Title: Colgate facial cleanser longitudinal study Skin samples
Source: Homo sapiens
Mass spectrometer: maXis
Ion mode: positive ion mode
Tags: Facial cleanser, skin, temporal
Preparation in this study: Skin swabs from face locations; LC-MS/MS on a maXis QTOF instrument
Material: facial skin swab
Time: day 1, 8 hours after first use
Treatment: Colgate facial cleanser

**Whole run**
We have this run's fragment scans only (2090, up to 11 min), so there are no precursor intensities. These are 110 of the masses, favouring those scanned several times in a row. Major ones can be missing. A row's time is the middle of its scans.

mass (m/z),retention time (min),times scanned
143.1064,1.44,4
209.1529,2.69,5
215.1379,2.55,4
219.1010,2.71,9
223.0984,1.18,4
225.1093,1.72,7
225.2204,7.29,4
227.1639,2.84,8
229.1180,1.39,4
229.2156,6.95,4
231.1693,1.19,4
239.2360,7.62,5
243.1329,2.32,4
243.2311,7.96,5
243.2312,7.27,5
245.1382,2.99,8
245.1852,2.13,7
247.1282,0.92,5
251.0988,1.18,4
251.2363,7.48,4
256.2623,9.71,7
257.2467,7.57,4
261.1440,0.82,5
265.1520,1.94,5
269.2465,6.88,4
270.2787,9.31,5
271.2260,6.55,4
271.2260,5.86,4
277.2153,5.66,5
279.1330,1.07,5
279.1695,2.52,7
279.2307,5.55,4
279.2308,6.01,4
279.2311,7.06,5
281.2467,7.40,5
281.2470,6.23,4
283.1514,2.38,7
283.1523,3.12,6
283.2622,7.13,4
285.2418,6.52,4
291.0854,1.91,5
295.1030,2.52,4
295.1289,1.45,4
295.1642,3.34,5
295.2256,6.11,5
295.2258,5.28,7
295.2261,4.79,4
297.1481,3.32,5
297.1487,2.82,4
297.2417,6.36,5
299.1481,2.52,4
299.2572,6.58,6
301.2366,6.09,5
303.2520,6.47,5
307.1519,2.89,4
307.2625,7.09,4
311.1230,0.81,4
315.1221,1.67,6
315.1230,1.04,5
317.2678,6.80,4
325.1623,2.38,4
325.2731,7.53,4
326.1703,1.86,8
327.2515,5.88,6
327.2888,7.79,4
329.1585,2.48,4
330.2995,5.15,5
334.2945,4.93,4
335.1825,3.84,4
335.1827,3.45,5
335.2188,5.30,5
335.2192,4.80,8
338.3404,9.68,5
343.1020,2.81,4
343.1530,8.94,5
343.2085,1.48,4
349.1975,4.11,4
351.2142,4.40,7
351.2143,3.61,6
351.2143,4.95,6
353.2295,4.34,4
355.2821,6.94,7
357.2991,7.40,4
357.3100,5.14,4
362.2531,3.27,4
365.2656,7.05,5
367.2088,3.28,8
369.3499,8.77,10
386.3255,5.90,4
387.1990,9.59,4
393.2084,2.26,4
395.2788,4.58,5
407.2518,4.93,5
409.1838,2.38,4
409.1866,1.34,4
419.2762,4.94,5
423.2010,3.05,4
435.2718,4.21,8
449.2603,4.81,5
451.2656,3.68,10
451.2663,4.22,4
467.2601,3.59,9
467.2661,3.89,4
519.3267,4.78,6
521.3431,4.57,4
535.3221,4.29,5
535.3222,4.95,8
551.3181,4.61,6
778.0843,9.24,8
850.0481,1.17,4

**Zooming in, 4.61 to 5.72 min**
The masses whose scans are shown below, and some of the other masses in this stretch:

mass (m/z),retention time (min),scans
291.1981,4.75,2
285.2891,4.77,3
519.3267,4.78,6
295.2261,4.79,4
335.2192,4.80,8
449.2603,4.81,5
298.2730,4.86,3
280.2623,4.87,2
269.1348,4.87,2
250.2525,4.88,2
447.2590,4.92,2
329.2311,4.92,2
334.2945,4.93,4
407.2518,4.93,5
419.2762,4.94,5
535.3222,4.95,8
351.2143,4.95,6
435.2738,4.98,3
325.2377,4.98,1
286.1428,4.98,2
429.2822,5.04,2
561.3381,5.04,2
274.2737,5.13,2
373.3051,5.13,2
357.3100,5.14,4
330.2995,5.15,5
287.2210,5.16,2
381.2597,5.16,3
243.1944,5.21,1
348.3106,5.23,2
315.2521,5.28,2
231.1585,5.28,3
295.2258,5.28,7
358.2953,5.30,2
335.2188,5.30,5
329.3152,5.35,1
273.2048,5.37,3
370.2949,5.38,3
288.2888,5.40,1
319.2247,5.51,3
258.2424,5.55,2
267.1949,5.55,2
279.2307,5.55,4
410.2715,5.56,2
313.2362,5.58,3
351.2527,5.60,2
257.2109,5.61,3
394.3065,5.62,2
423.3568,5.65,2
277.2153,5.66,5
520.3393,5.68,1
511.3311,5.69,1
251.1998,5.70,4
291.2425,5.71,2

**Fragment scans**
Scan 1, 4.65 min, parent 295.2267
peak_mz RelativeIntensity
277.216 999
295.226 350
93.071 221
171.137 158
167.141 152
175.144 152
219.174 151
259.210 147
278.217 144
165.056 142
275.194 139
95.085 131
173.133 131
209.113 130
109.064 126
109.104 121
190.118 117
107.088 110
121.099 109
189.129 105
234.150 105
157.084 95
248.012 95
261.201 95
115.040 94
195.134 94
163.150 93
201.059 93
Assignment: Ion formula C18H31O3+; adduct and structure open.

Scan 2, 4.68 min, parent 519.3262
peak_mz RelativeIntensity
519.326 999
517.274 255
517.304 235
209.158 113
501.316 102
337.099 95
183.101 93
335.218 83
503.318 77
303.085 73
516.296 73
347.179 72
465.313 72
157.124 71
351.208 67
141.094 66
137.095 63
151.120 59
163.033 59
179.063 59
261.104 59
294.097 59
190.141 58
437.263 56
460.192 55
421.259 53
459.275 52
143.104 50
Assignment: Best ion formula, uncertain: C28H48NaO7+. This scan alone may not settle the call.

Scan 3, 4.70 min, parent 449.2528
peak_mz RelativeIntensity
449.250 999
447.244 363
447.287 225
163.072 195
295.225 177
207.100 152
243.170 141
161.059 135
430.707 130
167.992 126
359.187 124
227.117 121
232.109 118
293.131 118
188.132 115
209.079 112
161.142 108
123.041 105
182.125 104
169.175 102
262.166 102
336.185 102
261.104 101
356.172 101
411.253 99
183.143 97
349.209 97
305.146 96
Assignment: Unassigned.

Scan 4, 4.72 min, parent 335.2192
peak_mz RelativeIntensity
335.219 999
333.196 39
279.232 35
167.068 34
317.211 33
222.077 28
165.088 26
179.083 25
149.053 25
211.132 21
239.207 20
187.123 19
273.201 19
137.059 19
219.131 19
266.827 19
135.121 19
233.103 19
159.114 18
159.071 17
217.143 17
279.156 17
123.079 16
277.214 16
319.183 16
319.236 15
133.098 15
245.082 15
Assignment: Best ion formula, uncertain: C20H31O4+. This scan alone may not settle the call.

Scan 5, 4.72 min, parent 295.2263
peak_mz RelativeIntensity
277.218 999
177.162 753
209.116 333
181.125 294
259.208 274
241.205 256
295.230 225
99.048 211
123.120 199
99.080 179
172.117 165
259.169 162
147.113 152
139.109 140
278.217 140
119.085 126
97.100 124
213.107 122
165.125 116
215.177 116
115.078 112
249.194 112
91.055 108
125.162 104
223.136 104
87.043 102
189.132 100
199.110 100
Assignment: Best ion formula, uncertain: C18H31O3+. Some main peaks are unassigned, so the spectrum may be mixed.

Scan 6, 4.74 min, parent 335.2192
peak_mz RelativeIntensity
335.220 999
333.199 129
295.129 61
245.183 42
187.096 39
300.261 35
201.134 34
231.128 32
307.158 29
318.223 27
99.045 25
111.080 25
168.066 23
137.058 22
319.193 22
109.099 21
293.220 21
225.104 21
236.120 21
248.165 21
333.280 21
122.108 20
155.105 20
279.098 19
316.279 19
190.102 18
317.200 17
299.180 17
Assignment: Ion formula C20H31O4+; adduct and structure open. This scan alone may not settle the call.

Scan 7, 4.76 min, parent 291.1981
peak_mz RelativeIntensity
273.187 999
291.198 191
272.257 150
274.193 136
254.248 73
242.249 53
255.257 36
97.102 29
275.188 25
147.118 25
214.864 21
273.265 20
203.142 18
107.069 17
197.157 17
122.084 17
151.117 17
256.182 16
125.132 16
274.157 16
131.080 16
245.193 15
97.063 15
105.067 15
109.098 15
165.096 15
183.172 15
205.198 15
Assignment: Best ion formula, uncertain: C15H31O3S+.
Fragment ions: 273.187: C15H29O2S+ (loss of H2O); 291.198: C15H31O3S+ (precursor)

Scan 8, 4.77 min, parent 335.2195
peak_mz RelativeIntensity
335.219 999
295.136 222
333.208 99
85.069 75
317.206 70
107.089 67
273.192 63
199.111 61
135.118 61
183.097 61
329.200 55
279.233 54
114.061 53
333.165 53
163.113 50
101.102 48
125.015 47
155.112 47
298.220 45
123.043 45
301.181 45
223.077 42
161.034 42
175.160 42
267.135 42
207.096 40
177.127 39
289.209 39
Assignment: Best ion formula, uncertain: C20H31O4+. This scan alone may not settle the call.

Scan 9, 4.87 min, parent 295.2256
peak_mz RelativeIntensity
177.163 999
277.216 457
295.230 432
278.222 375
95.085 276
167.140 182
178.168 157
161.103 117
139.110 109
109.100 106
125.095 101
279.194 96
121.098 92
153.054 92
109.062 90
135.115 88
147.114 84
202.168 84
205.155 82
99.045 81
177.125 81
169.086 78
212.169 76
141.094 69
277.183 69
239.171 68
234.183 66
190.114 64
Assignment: Ion formula C18H31O3+; adduct and structure open.
Fragment ions: 95.085: C7H11+; 99.045: C5H7O2+; 125.095: C8H13O+; 153.054: C8H9O3+; 169.086: C9H13O3+; 177.163: C13H21+; 277.216: C18H29O2+ (loss of H2O); 278.222: C18H30O2+•; 279.194: C17H27O3+ (loss of CH4)

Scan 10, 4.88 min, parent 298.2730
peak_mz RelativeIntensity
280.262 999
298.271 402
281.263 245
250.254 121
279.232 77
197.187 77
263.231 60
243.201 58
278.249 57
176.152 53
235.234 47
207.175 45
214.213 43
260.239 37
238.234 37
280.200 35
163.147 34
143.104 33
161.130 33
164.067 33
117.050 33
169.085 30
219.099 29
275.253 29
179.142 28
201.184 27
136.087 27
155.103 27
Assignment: Ion formula C18H36NO2+; adduct and structure open.
Fragment ions: 280.262: C18H34NO+ (loss of H2O); 298.271: C18H36NO2+ (precursor)

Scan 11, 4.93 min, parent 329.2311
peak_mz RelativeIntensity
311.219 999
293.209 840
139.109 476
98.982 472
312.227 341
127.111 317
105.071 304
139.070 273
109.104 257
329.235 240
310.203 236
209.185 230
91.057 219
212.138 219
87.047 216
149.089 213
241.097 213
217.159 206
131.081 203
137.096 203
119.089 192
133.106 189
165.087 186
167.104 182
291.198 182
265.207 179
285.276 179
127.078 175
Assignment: Best ion formula, uncertain: C18H33O5+. Some main peaks are unassigned, so the spectrum may be mixed.

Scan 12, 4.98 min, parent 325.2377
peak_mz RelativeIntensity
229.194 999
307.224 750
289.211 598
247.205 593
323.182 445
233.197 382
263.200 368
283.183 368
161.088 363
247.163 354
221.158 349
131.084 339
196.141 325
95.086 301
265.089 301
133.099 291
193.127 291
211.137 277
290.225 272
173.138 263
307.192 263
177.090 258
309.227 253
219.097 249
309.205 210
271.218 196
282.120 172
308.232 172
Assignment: Low-mass fragments fit 95.086 C7H11+.

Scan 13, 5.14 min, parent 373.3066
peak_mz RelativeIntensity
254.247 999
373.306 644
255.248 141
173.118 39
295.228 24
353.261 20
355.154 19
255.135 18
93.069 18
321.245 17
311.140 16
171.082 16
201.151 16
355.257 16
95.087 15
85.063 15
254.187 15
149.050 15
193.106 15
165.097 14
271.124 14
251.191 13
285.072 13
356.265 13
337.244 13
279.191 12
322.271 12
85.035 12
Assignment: [M+H]+ of C20H40N2O4; a weak lead is CCCCCCCCCCCCCC(=O)NCCN(CCO)CC(=O)O or something close to it. Class: Carboxylic acids and derivatives. This scan alone may not settle the call.
Fragment ions: 254.247: C16H32NO+; 373.306: C20H41N2O4+ (precursor)

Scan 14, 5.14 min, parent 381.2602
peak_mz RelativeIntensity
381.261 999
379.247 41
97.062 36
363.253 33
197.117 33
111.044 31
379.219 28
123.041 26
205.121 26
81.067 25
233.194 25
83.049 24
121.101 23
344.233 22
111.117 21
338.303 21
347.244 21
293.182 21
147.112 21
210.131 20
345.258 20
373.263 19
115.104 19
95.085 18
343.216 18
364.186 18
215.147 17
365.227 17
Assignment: Best ion formula, uncertain: C22H37O5+. This scan alone may not settle the call.

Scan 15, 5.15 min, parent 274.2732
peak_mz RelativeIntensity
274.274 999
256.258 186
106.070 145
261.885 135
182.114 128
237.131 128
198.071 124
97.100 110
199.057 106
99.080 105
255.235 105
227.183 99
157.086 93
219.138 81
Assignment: Best ion formula, uncertain: C16H36NO2+.

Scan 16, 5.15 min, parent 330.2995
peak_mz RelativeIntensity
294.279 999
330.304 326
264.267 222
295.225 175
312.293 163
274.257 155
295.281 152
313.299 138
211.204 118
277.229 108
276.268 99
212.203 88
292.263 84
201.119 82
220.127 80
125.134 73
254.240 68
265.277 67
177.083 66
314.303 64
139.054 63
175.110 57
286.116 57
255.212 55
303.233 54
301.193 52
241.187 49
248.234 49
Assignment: Ion formula C19H40NO3+; adduct and structure open.
Fragment ions: 264.267: C18H34N+; 276.268: C19H34N+ (loss of 3 H2O); 294.279: C19H36NO+ (loss of 2 H2O)

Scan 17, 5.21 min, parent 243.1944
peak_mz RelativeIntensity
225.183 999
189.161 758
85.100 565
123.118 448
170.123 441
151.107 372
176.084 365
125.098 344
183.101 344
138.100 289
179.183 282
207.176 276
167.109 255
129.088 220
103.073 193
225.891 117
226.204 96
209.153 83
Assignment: Ion formula C14H27O3+; adduct and structure open.

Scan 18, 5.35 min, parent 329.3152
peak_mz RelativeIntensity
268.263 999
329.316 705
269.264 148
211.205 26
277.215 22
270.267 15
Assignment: Ion C19H41N2O2+, likely [M+H]+ of C19H40N2O2; structure open.
Fragment ions: 268.263: C17H34NO+ (loss of C2H7NO); 329.316: C19H41N2O2+ (precursor)
Candidates for C19H40N2O2 [M+H]+, with the chance of each: N,N-dimethyl-3-(tetradecanoylamino)propan-1-amine oxide, CCCCCCCCCCCCCC(=O)NCCC[N+](C)(C)[O-] (46%); other (54%)

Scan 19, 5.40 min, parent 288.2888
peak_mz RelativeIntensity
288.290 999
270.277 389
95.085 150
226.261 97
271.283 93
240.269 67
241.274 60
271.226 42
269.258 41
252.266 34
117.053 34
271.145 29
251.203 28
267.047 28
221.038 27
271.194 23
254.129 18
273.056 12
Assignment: Ion C17H38NO2+, likely [M+H]+ of C17H37NO2; structure open.
Fragment ions: 95.085: C7H11+; 240.269: C16H34N+ (loss of CH4O2); 270.277: C17H36NO+ (loss of H2O); 288.290: C17H38NO2+ (precursor)

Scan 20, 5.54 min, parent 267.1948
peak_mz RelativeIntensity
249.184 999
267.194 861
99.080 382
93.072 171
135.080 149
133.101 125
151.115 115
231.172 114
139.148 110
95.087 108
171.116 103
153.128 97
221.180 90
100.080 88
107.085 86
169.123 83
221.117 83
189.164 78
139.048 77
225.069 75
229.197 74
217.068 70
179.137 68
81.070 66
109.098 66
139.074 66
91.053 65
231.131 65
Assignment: Ion formula C16H27O3+; adduct and structure open.
Fragment ions: 81.070: C6H9+; 99.080: C6H11O+; 107.085: C8H11+; 133.101: C10H13+; 135.080: C9H11O+; 139.074: C8H11O2+; 139.148: C10H19+; 171.116: C13H15+; 189.164: C14H21+ (loss of C2H6O3); 249.184: C16H25O2+ (loss of H2O); 267.194: C16H27O3+ (precursor)

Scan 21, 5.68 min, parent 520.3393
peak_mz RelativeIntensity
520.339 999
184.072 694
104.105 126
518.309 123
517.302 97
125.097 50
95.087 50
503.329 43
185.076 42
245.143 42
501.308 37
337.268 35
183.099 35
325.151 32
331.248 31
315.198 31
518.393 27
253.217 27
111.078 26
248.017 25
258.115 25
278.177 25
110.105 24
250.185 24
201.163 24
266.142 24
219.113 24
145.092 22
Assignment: Ion formula C26H51NO7P+; adduct and structure open. Class: Glycerophospholipids.
Fragment ions: 520.339: C26H51NO7P+ (precursor)

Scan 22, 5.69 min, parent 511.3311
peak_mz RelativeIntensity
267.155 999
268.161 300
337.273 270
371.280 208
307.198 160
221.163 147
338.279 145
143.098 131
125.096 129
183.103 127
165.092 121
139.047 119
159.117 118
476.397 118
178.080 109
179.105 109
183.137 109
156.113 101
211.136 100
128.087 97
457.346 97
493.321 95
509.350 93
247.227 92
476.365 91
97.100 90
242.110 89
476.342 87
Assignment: Low-mass fragments fit 159.117 C12H15+, 125.096 C8H13O+, 97.100 C7H13+.

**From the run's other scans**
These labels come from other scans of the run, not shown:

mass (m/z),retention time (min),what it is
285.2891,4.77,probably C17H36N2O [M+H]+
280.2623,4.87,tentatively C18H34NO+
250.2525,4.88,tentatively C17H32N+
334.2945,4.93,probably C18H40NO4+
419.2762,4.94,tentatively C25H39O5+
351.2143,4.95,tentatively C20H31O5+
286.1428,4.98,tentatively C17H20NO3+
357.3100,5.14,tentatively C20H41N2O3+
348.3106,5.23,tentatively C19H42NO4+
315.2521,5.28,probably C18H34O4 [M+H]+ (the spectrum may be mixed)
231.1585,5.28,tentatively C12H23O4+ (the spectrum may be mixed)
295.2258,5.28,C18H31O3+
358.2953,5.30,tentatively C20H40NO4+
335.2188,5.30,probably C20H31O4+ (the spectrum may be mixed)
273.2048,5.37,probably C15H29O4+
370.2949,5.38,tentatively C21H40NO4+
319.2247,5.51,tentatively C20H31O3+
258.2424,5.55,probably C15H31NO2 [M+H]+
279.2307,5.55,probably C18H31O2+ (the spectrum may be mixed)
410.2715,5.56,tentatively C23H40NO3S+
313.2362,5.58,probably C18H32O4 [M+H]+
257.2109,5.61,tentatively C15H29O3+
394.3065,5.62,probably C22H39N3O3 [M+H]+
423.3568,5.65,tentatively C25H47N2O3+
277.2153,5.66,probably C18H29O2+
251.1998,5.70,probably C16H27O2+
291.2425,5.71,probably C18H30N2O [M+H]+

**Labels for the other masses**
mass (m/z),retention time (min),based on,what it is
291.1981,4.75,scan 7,tentatively C15H31O3S+
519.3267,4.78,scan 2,tentatively C28H48NaO7+
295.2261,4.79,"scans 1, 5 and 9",probably C18H31O3+
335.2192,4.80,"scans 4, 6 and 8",tentatively C20H31O4+
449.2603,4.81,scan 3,not assigned
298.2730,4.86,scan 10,C18H36NO2+
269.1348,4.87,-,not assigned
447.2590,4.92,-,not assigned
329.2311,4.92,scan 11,tentatively C18H33O5+ (the spectrum may be mixed)
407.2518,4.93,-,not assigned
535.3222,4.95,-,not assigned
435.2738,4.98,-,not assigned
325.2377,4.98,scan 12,not assigned
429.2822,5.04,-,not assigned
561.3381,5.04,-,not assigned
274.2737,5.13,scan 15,tentatively C16H36NO2+
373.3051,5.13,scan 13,"tentatively CCCCCCCCCCCCCC(=O)NCCN(CCO)CC(=O)O or an isomer, C20H40N2O4 [M+H]+, usually a lab contaminant"
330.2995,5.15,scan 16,C19H40NO3+
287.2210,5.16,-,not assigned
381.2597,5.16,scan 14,tentatively C22H37O5+
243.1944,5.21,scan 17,probably C14H27O3+
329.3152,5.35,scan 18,probably C19H40N2O2 [M+H]+
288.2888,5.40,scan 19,probably C17H37NO2 [M+H]+
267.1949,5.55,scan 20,C16H27O3+
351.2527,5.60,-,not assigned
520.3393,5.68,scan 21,C26H51NO7P+
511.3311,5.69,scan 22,not assigned